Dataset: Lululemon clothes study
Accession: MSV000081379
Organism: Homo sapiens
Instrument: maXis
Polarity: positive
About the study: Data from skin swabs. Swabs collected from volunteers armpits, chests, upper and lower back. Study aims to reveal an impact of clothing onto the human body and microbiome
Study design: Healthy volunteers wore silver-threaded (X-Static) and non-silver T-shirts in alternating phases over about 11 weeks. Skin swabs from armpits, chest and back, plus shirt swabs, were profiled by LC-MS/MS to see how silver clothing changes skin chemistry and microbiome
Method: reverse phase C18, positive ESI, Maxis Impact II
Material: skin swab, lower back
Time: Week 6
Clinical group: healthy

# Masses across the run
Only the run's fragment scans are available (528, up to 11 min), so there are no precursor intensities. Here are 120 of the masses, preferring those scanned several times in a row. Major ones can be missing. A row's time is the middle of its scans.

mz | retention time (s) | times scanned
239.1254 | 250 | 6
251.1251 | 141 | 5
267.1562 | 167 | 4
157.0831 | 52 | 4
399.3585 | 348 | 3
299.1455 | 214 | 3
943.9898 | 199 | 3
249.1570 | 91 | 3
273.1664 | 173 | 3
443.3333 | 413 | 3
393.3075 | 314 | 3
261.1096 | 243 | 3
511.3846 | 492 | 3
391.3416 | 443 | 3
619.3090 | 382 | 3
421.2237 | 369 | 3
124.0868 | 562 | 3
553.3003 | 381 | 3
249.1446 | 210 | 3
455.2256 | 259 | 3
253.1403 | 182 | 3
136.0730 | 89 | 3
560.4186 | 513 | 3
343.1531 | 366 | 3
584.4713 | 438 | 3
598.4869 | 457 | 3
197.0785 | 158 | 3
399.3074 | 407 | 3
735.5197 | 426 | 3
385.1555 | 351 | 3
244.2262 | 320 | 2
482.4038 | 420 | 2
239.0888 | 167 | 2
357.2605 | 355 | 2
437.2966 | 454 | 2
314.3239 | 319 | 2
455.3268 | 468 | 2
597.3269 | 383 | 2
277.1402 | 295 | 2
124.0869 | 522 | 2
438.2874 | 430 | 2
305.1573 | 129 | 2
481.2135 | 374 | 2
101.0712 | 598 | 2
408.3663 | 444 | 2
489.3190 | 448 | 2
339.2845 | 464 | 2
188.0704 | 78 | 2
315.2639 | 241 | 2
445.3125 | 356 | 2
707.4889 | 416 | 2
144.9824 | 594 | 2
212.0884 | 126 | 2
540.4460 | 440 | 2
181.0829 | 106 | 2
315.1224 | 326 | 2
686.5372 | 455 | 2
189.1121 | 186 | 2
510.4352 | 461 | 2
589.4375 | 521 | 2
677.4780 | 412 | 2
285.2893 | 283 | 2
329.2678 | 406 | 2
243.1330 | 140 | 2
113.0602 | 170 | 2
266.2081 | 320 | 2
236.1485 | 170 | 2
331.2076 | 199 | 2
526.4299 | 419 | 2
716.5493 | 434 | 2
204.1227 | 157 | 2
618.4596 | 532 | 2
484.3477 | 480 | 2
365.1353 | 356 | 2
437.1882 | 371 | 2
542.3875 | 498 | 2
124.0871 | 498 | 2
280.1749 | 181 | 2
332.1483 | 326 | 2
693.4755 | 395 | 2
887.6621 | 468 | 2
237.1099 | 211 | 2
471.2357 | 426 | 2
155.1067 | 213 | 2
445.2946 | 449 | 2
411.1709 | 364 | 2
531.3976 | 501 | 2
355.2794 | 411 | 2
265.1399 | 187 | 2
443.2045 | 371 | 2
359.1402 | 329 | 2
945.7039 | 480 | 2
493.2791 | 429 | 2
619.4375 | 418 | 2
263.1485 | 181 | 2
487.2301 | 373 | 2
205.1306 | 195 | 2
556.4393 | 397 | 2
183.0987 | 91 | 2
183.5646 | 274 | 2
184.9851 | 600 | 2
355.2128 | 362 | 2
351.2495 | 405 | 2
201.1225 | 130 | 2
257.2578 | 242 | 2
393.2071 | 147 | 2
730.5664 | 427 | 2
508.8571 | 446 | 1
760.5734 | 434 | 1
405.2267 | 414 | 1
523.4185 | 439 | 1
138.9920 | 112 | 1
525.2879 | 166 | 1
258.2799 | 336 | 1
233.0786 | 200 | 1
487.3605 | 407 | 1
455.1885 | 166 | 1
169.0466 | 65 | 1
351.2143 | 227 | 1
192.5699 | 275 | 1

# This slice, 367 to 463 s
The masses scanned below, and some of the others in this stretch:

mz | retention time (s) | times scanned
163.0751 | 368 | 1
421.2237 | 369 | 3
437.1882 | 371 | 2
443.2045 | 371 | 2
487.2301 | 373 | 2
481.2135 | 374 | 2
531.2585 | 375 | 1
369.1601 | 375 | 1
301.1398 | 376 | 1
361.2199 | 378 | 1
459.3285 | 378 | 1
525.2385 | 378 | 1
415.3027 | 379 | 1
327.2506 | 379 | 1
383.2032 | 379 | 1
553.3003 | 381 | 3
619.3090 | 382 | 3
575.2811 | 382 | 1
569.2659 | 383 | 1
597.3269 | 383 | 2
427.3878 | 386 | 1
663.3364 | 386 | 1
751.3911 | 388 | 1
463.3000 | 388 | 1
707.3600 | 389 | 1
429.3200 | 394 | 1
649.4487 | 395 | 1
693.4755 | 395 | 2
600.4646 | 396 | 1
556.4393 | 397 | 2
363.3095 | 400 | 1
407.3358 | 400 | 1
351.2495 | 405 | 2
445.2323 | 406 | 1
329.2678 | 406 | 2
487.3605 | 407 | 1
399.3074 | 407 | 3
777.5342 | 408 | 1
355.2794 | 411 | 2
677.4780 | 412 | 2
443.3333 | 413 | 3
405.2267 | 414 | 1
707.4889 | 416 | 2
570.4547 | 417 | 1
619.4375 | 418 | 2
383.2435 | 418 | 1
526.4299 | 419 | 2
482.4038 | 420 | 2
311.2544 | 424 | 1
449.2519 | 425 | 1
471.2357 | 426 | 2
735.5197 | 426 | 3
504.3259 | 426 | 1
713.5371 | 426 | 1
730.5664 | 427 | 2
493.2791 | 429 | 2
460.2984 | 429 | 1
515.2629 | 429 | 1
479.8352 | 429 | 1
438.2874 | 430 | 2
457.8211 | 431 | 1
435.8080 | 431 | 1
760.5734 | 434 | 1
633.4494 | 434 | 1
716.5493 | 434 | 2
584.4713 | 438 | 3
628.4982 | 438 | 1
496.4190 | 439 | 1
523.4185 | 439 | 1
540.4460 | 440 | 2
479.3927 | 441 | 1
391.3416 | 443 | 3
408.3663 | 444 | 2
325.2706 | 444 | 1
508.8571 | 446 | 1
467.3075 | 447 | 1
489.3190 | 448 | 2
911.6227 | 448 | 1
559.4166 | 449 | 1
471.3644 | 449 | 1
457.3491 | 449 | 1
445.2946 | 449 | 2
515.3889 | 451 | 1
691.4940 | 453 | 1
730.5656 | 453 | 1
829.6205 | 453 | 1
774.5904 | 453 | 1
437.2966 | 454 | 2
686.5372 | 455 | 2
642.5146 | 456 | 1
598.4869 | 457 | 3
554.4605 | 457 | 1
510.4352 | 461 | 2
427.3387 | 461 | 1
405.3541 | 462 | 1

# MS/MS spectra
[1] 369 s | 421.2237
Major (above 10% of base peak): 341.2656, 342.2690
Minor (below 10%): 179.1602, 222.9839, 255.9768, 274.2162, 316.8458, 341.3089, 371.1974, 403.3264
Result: Ion C18H38NaO7S+, likely [M+Na]+ of C18H38O7S; structure open. A better scan would help confirm this. Estimated probability 0.89.
Structure candidates for C18H38O7S [M+Na]+, most likely first:
2-[2-(2-dodecoxyethoxy)ethoxy]ethyl hydrogen sulfate, CCCCCCCCCCCCOCCOCCOCCOS(=O)(=O)O, p=37%
something else, p=63%
Peak formulas, by exact mass:
341.2656: C18H38NaO4+ loss of SO3

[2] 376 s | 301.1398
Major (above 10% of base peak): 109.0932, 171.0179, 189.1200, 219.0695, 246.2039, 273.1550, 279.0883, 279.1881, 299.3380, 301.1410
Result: Best ion formula, uncertain: C16H22NaO4+. A better scan would help confirm this. Some main peaks are unassigned, so the spectrum may be mixed.

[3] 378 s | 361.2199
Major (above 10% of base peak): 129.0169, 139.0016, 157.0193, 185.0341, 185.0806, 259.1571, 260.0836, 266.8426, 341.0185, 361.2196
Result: [M+H]+ of C18H32O7; probably Tributyl citrate, CCCCOC(=O)CC(O)(CC(=O)OCCCC)C(=O)OCCCC or a near isomer.

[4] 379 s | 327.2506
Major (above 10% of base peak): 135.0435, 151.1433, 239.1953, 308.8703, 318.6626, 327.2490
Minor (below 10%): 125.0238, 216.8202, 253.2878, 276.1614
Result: Best ion formula, uncertain: C19H35O4+. A better scan would help confirm this.

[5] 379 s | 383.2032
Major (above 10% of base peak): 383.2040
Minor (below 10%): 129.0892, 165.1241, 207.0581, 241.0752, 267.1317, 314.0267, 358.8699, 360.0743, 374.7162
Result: Elutes with scan 3, and together they fit one molecule, C18H32O7, as [M+H]+ there and [M+Na]+ here. The ion is then C18H32NaO7+.

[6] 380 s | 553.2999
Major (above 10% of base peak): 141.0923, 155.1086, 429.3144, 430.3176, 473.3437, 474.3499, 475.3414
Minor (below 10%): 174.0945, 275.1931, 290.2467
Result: Tentatively CCCCCCCCCCCCOCCOCCOCCOCCOCCOCCOS(=O)(=O)O or a related isomer (C24H50O10S, [M+Na]+). A better scan would help confirm this. Estimated probability 0.55.
Peak formulas, by exact mass:
473.3437: C24H50NaO7+ loss of SO3
429.3144: C22H46NaO6+
155.1086: C9H15O2+
141.0923: C8H13O2+

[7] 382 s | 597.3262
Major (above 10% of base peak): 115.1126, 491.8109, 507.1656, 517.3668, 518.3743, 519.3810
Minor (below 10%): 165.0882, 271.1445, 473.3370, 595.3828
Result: Tentatively CCCCCCCCCCCCOCCOCCOCCOCCOCCOCCOCCOS(=O)(=O)O or a related isomer (C26H54O11S, [M+Na]+). A better scan would help confirm this. Estimated probability 0.66.
Peak formulas, by exact mass:
517.3668: C26H54NaO8+ loss of SO3
115.1126: C7H15O+

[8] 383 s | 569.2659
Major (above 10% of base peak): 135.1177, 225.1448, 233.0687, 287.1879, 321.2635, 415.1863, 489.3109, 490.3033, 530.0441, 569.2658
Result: Neutral losses: SO3 to 489.3109. Fragments with one fitting formula: 135.1177 C10H15+.

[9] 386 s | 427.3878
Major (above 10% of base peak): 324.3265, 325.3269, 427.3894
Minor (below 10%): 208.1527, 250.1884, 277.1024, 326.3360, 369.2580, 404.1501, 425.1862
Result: Tentatively carboxymethyl-dimethyl-[3-(octadecanoylamino)propyl]azanium, CCCCCCCCCCCCCCCCCC(=O)NCCC[N+](C)(C)CC(=O)[O-] or a related isomer (C25H50N2O3, [M+H]+). A better scan would help confirm this. Estimated probability 0.55.
Peak formulas, by exact mass:
427.3894: precursor
324.3265: C21H42NO+

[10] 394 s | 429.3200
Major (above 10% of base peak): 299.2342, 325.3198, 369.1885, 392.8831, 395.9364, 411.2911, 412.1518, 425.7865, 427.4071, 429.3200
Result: Best ion formula, uncertain: C22H46NaO6+. Another ion of the same compound would help confirm this. Some main peaks are unassigned, so the spectrum may be mixed.

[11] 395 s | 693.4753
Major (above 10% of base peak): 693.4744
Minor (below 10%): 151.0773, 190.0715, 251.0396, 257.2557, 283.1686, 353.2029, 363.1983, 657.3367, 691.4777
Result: Best ion formula, uncertain: C34H70NaO12+. Another ion of the same compound would help confirm this.

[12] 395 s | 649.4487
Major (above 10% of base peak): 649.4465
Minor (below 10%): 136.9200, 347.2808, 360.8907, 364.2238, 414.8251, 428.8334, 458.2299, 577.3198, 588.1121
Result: Best ion formula, uncertain: C32H66NaO11+. Another ion of the same compound would help confirm this.

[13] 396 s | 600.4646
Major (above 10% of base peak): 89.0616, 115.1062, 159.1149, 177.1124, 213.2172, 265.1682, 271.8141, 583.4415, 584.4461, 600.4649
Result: Best ion formula, uncertain: C30H66NO10+.

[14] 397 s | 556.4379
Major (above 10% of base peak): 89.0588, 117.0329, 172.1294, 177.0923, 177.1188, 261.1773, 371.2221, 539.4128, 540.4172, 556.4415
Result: Ion formula C28H62NO9+; adduct and structure open. A better scan would help confirm this.

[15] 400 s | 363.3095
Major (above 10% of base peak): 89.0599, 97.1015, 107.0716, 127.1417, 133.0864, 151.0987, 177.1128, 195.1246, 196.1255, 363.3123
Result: Tentatively 3,6,9,12-Tetraoxatetracosan-1-ol, CCCCCCCCCCCCOCCOCCOCCOCCO or a related isomer (C20H42O5, [M+H]+). Estimated probability 0.58.
Structure candidates for C20H42O5 [M+H]+, most likely first:
3,6,9,12-Tetraoxatetracosan-1-ol, CCCCCCCCCCCCOCCOCCOCCOCCO, p=21%
2-[2-[2-[2-(4-methylundecoxy)ethoxy]ethoxy]ethoxy]ethanol, CCCCCCCC(C)CCCOCCOCCOCCOCCO, p=10%
2-[2-[2-[2-(3-ethyldecoxy)ethoxy]ethoxy]ethoxy]ethanol, CCCCCCCC(CC)CCOCCOCCOCCOCCO, p=4%
2-[2-[2-[2-(3-methylundecoxy)ethoxy]ethoxy]ethoxy]ethanol, CCCCCCCCC(C)CCOCCOCCOCCOCCO, p=3%
2-[2-[2-[2-(2-methylundecoxy)ethoxy]ethoxy]ethoxy]ethanol, CCCCCCCCCC(C)COCCOCCOCCOCCO, p=3%
something else, p=59%
Peak formulas, by exact mass:
363.3123: precursor
195.1246: C8H19O5+
107.0716: C4H11O3+
97.1015: C7H13+

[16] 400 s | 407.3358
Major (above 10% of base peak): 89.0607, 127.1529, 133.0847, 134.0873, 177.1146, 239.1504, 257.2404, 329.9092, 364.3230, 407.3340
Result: Ion C22H47O6+, likely [M+H]+ of C22H46O6; structure open.

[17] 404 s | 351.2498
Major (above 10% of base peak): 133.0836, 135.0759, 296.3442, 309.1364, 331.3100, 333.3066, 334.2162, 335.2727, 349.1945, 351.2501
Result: Ion formula C19H36NaO4+; adduct and structure open. Another ion of the same compound would help confirm this. Some main peaks are unassigned, so the spectrum may be mixed.

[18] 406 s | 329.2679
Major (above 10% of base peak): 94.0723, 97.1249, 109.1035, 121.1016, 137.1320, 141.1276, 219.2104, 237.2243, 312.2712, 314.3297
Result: Best ion formula, uncertain: C19H37O4+. Some main peaks are unassigned, so the spectrum may be mixed.

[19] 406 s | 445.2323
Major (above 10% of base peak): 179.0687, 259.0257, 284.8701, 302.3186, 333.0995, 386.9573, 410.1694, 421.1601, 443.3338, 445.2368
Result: Best ion formula, uncertain: C20H39NaO7P+. A better scan would help confirm this. Some main peaks are unassigned, so the spectrum may be mixed.

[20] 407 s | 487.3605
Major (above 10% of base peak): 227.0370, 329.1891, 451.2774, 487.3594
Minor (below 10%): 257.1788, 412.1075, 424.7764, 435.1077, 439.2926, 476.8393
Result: Ion formula C25H52NaO7+; adduct and structure open. Another ion of the same compound would help confirm this.

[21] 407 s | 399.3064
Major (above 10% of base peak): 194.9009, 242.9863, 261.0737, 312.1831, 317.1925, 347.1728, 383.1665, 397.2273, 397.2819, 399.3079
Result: Best ion formula, uncertain: C21H44NaO5+. Another ion of the same compound would help confirm this.

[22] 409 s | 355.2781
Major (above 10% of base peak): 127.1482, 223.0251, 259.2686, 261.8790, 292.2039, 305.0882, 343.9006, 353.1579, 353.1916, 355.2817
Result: Best ion formula, uncertain: C19H40NaO4+. Another ion of the same compound would help confirm this. Some main peaks are unassigned, so the spectrum may be mixed.

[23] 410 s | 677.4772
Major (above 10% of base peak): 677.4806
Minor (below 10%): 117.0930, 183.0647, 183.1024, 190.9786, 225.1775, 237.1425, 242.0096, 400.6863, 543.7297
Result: Ion formula C34H70NaO11+; adduct and structure open. Another ion of the same compound would help confirm this.

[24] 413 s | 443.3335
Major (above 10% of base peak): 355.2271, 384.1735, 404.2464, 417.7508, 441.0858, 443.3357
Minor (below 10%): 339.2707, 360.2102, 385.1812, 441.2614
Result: Best ion formula, uncertain: C23H48NaO6+. Another ion of the same compound would help confirm this.

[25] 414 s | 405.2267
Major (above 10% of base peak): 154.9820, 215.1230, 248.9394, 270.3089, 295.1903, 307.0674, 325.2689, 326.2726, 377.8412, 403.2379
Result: Best ion formula, uncertain: C18H38NaO6S+. A better scan would help confirm this. Some main peaks are unassigned, so the spectrum may be mixed.

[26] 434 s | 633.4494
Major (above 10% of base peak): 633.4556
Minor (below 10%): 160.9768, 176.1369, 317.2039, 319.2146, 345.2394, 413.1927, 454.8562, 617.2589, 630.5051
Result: Best ion formula, uncertain: C32H66NaO10+. Another ion of the same compound would help confirm this.

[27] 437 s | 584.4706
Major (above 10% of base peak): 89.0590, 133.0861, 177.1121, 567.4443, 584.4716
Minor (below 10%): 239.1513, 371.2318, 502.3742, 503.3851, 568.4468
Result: Best ion formula, uncertain: C30H66NO9+. Estimated probability 0.75.
Peak formulas, by exact mass:
584.4716: precursor
567.4443: C30H63O9+ loss of NH3
371.2318: C16H35O9+
177.1121: C8H17O4+
133.0861: C6H13O3+
89.0590: C4H9O2+

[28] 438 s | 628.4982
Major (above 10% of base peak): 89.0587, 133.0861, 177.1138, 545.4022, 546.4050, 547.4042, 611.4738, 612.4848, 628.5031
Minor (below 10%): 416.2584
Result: Best ion formula, uncertain: C32H70NO10+.

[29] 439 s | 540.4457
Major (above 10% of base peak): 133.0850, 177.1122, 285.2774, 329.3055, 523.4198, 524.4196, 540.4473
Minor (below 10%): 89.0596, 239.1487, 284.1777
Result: Best ion formula, uncertain: C28H62NO8+. Estimated probability 0.78.
Peak formulas, by exact mass:
540.4473: precursor
524.4196: C27H58NO8+ loss of CH4
523.4198: C28H59O8+ loss of NH3
285.2774: C18H37O2+
239.1487: C10H23O6+

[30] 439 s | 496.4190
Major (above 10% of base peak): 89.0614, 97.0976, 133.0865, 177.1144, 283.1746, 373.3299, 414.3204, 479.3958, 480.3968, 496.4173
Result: Best ion formula, uncertain: C26H58NO7+. Estimated probability 0.58.
Structure candidates for C26H54O7 [M+NH4]+, most likely first:
3,6,9,12,15,18-Hexaoxadotriacontan-1-ol, CCCCCCCCCCCCCCOCCOCCOCCOCCOCCOCCO, p=43%
something else, p=57%
Peak formulas, by exact mass:
496.4173: precursor
479.3958: C26H55O7+ loss of NH3
283.1746: C12H27O7+

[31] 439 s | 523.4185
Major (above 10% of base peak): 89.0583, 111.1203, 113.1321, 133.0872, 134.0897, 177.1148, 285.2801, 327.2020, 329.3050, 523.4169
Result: Best ion formula, uncertain: C28H59O8+. Estimated probability 0.67.
Structure candidates for C28H58O8 [M+H]+, most likely first:
CCCCCCCCCCCCCCOCCOCCOCCOCCOCCOCCOCCO, p=38%
CC(C)(C)OCCCCCCCCCCCCOCCOCCOCCOCCOCCOCCO, p=9%
something else, p=53%
Peak formulas, by exact mass:
523.4169: precursor
329.3050: C20H41O3+
327.2020: C14H31O8+
285.2801: C18H37O2+
113.1321: C8H17+

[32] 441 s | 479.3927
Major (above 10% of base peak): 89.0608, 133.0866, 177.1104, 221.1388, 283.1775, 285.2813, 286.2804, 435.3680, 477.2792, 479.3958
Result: Best ion formula, uncertain: C26H55O7+.

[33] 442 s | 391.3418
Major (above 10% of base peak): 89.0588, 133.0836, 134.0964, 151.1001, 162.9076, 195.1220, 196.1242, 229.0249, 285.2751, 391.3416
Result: Ion C22H47O5+, likely [M+H]+ of C22H46O5; structure open.

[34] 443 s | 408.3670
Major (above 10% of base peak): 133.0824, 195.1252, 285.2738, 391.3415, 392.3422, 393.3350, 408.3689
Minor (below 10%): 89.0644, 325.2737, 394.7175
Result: Comes out with scan 33, and together they fit one molecule, C22H46O5, as [M+H]+ there and [M+NH4]+ here. So this ion is probably C22H50NO5+.
Peak formulas, by exact mass:
408.3689: precursor
391.3415: C22H47O5+ loss of NH3

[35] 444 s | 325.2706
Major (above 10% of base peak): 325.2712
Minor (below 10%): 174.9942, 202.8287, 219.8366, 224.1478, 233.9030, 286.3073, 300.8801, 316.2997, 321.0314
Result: Ion formula C18H38NaO3+; adduct and structure open. Another ion of the same compound would help confirm this.

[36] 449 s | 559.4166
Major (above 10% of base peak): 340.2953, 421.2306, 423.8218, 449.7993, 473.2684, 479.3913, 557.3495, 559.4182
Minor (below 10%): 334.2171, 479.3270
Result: Best ion formula, uncertain: C29H60NaO8+. Another ion of the same compound would help confirm this.

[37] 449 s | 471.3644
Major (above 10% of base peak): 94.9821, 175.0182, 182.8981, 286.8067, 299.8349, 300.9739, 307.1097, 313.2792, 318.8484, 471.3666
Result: Best ion formula, uncertain: C25H52NaO6+. Another ion of the same compound would help confirm this.

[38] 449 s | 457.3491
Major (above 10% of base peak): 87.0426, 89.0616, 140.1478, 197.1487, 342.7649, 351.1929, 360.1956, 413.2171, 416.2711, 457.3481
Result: Best ion formula, uncertain: C24H50NaO6+. Another ion of the same compound would help confirm this. Some main peaks are unassigned, so the spectrum may be mixed.

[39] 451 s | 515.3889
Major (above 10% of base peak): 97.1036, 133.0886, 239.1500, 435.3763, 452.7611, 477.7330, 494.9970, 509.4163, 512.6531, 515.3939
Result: Best ion formula, uncertain: C27H56NaO7+. Another ion of the same compound would help confirm this.

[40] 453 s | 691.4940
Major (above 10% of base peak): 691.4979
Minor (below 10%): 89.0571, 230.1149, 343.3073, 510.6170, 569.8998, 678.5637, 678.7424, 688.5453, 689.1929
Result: Best ion formula, uncertain: C35H72NaO11+. Another ion of the same compound would help confirm this.

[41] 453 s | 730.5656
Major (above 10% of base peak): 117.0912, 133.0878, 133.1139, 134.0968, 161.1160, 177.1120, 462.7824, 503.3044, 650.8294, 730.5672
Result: Best ion formula, uncertain: C37H80NO12+.

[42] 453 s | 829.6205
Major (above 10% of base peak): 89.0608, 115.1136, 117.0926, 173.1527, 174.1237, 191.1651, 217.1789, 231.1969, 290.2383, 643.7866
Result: Ion C43H89O14+, likely [M+H]+ of C43H88O14; structure open. A better scan would help confirm this. Estimated probability 0.82.
Structure candidates for C43H88O14 [M+H]+, most likely first:
CCCCOC(C)COC(C)COC(C)COC(C)COC(C)COC(C)COC(C)COC(C)COC(C)COC(C)COC(C)COC(C)COC(C)CO, p=15%
CCCCOCC(C)OCC(C)OCC(C)OCC(C)OCC(C)OCC(C)OCC(C)OCC(C)OCC(C)OCC(C)OCC(C)OCC(C)OCC(C)O (in silico), p=6%
CCCCOCCCOCCCOCCCOCCCOCCCOCCCOCCCOCCCOCCCOCCCOCCCOCCCOCCCO, p=4%
something else, p=75%
Peak formulas, by exact mass:
231.1969: C13H27O3+
217.1789: C12H25O3+
191.1651: C10H23O3+
173.1527: C10H21O2+
117.0926: C6H13O2+
115.1136: C7H15O+
89.0608: C4H9O2+

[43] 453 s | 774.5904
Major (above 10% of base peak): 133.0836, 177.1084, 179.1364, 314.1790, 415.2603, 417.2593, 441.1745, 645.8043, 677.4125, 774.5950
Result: Best ion formula, uncertain: C39H84NO13+. A better scan would help confirm this. Some main peaks are unassigned, so the spectrum may be mixed.

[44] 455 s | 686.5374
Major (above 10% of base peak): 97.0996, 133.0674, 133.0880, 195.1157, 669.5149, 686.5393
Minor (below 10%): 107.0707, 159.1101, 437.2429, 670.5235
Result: Best ion formula, uncertain: C35H76NO11+. A better scan would help confirm this. Estimated probability 0.74.
Peak formulas, by exact mass:
686.5393: precursor
669.5149: C35H73O11+ loss of NH3
195.1157: C15H15+
107.0707: C4H11O3+
97.0996: C7H13+

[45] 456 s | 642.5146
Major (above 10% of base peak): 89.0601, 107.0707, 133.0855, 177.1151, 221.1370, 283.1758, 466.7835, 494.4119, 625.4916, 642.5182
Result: Best ion formula, uncertain: C33H72NO10+. A better scan would help confirm this. Estimated probability 0.90.
Peak formulas, by exact mass:
642.5182: precursor
625.4916: C33H69O10+ loss of NH3
283.1758: C12H27O7+
221.1370: C10H21O5+
133.0855: C6H13O3+
107.0707: C4H11O3+
89.0601: C4H9O2+

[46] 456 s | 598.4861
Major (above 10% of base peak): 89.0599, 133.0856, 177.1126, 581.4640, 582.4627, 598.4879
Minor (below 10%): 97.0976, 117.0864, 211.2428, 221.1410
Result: Best ion formula, uncertain: C31H68NO9+. Estimated probability 0.58.
Peak formulas, by exact mass:
598.4879: precursor
582.4627: C30H64NO9+ loss of CH4
581.4640: C31H65O9+ loss of NH3
211.2428: C15H31+

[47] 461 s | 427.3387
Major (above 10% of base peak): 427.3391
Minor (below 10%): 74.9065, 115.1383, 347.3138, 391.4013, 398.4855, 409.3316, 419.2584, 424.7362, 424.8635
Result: Best ion formula, uncertain: C23H48NaO5+. Another ion of the same compound would help confirm this.

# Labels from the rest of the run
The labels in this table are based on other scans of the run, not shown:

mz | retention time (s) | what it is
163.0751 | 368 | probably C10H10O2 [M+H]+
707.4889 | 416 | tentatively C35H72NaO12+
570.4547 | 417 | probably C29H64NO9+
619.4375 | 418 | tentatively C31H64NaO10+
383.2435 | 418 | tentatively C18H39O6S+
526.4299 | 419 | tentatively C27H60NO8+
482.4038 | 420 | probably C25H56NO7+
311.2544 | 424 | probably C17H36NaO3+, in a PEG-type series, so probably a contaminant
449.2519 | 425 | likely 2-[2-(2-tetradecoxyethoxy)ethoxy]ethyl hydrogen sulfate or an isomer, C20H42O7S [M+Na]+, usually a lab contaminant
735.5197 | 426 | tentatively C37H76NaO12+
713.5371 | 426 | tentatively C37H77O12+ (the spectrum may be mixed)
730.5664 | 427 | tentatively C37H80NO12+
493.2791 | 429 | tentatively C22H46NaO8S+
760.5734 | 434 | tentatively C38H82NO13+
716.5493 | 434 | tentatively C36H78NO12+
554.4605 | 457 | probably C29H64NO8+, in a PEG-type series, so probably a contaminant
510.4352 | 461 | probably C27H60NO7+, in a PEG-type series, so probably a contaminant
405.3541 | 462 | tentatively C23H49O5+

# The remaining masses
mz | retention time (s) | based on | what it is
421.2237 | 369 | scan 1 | probably C18H38O7S [M+Na]+
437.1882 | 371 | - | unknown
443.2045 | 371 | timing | probably [M+2Na-H]+ of the molecule that gives 421.2237 (C18H38O7S)
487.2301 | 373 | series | likely an ethoxylated polymer, in a series 44.026 Da apart in neutral mass
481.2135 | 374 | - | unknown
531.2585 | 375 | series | likely an ethoxylated polymer, in a series 44.026 Da apart in neutral mass
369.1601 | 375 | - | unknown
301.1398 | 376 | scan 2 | tentatively C16H22NaO4+ (the spectrum may be mixed)
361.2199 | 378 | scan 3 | likely Tributyl citrate or an isomer, C18H32O7 [M+H]+, usually a lab contaminant
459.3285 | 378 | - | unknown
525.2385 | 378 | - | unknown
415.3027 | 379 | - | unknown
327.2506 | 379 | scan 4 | tentatively C19H35O4+
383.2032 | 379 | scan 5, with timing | probably [M+Na]+ of the molecule that gives 361.2199 (likely Tributyl citrate or an isomer), usually a lab contaminant
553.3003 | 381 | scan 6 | tentatively CCCCCCCCCCCCOCCOCCOCCOCCOCCOCCOS(=O)(=O)O or an isomer, C24H50O10S [M+Na]+, usually a lab contaminant
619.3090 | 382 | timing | probably [M+2Na-H]+ of the molecule that gives 597.3269 (tentatively CCCCCCCCCCCCOCCOCCOCCOCCOCCOCCOCCOS(=O)(=O)O or an isomer), usually a lab contaminant
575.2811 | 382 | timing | probably [M+2Na-H]+ of the molecule that gives 553.3003 (tentatively CCCCCCCCCCCCOCCOCCOCCOCCOCCOCCOS(=O)(=O)O or an isomer), usually a lab contaminant
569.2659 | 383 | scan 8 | unknown
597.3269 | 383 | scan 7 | tentatively CCCCCCCCCCCCOCCOCCOCCOCCOCCOCCOCCOS(=O)(=O)O or an isomer, C26H54O11S [M+Na]+, usually a lab contaminant
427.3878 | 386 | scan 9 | tentatively carboxymethyl-dimethyl-[3-(octadecanoylamino)propyl]azanium or an isomer, C25H50N2O3 [M+H]+, usually a lab contaminant
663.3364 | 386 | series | likely an ethoxylated polymer, in a series 44.026 Da apart in neutral mass
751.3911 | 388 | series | likely an ethoxylated polymer, in a series 44.026 Da apart in neutral mass
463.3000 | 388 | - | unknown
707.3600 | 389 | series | likely an ethoxylated polymer, in a series 44.026 Da apart in neutral mass
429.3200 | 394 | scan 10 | tentatively C22H46NaO6+ (the spectrum may be mixed)
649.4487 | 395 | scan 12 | tentatively C32H66NaO11+
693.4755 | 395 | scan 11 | tentatively C34H70NaO12+
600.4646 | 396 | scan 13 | tentatively C30H66NO10+
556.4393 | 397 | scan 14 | probably C28H62NO9+
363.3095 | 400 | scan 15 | tentatively 3,6,9,12-Tetraoxatetracosan-1-ol or an isomer, C20H42O5 [M+H]+, usually a lab contaminant
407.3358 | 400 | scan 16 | probably C22H46O6 [M+H]+
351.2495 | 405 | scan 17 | probably C19H36NaO4+ (the spectrum may be mixed)
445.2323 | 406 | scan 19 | tentatively C20H39NaO7P+ (the spectrum may be mixed)
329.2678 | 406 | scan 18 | tentatively C19H37O4+ (the spectrum may be mixed)
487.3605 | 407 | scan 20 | probably C25H52NaO7+, in a PEG-type series, so probably a contaminant
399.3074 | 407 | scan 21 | tentatively C21H44NaO5+, in a PEG-type series, so probably a contaminant
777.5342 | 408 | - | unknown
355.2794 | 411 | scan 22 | tentatively C19H40NaO4+ (the spectrum may be mixed), in a PEG-type series, so probably a contaminant
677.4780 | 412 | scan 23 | probably C34H70NaO11+
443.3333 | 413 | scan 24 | tentatively C23H48NaO6+, in a PEG-type series, so probably a contaminant
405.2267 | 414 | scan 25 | tentatively C18H38NaO6S+ (the spectrum may be mixed)
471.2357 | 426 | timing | probably [M+2Na-H]+ of the molecule that gives 449.2519 (C20H42O7S), usually a lab contaminant
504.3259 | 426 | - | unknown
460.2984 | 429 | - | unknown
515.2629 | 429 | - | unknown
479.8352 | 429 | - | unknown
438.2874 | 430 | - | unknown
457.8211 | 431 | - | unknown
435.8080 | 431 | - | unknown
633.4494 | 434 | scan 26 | tentatively C32H66NaO10+
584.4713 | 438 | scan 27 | tentatively C30H66NO9+
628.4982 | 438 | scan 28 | tentatively C32H70NO10+
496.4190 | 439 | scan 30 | tentatively C26H58NO7+
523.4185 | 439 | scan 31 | tentatively C28H59O8+
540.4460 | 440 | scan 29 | tentatively C28H62NO8+
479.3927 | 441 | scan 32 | tentatively C26H55O7+
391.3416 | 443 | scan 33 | probably C22H46O5 [M+H]+
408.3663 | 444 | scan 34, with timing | probably [M+NH4]+ of the molecule that gives 391.3416 (C22H46O5)
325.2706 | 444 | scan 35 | probably C18H38NaO3+
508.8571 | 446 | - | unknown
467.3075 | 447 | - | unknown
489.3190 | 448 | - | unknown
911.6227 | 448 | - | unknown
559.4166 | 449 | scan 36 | tentatively C29H60NaO8+
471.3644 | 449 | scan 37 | tentatively C25H52NaO6+
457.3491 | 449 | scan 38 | tentatively C24H50NaO6+ (the spectrum may be mixed)
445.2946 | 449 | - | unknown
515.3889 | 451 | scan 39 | tentatively C27H56NaO7+
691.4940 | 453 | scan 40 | tentatively C35H72NaO11+
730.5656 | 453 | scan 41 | tentatively C37H80NO12+, in a PEG-type series, so probably a contaminant
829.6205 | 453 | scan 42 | probably C43H88O14 [M+H]+
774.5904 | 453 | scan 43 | tentatively C39H84NO13+ (the spectrum may be mixed), in a PEG-type series, so probably a contaminant
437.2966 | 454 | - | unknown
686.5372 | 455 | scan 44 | tentatively C35H76NO11+, in a PEG-type series, so probably a contaminant
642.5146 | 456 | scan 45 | tentatively C33H72NO10+, in a PEG-type series, so probably a contaminant
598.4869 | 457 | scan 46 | tentatively C31H68NO9+, in a PEG-type series, so probably a contaminant
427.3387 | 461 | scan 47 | tentatively C23H48NaO5+

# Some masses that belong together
- At 369 s, 2 masses probably come from one molecule, C18H38O7S: 421.2237 [M+Na]+ and 443.2045 [M+2Na-H]+.
- At 378 s, 2 masses probably come from one molecule, likely Tributyl citrate or an isomer (C18H32O7), usually a lab contaminant: 361.2199 [M+H]+ and 383.2032 [M+Na]+.
- At 381 s, 2 masses probably come from one molecule, tentatively CCCCCCCCCCCCOCCOCCOCCOCCOCCOCCOS(=O)(=O)O or an isomer (C24H50O10S), usually a lab contaminant: 553.3003 [M+Na]+ and 575.2811 [M+2Na-H]+.
- At 383 s, 2 masses probably come from one molecule, tentatively CCCCCCCCCCCCOCCOCCOCCOCCOCCOCCOCCOS(=O)(=O)O or an isomer (C26H54O11S), usually a lab contaminant: 597.3269 [M+Na]+ and 619.3090 [M+2Na-H]+.
- At 425 s, 2 masses probably come from one molecule, likely 2-[2-(2-tetradecoxyethoxy)ethoxy]ethyl hydrogen sulfate or an isomer (C20H42O7S), usually a lab contaminant: 449.2519 [M+Na]+ and 471.2357 [M+2Na-H]+.
- At 443 s, 2 masses probably come from one molecule, C22H46O5: 391.3416 [M+H]+ and 408.3663 [M+NH4]+.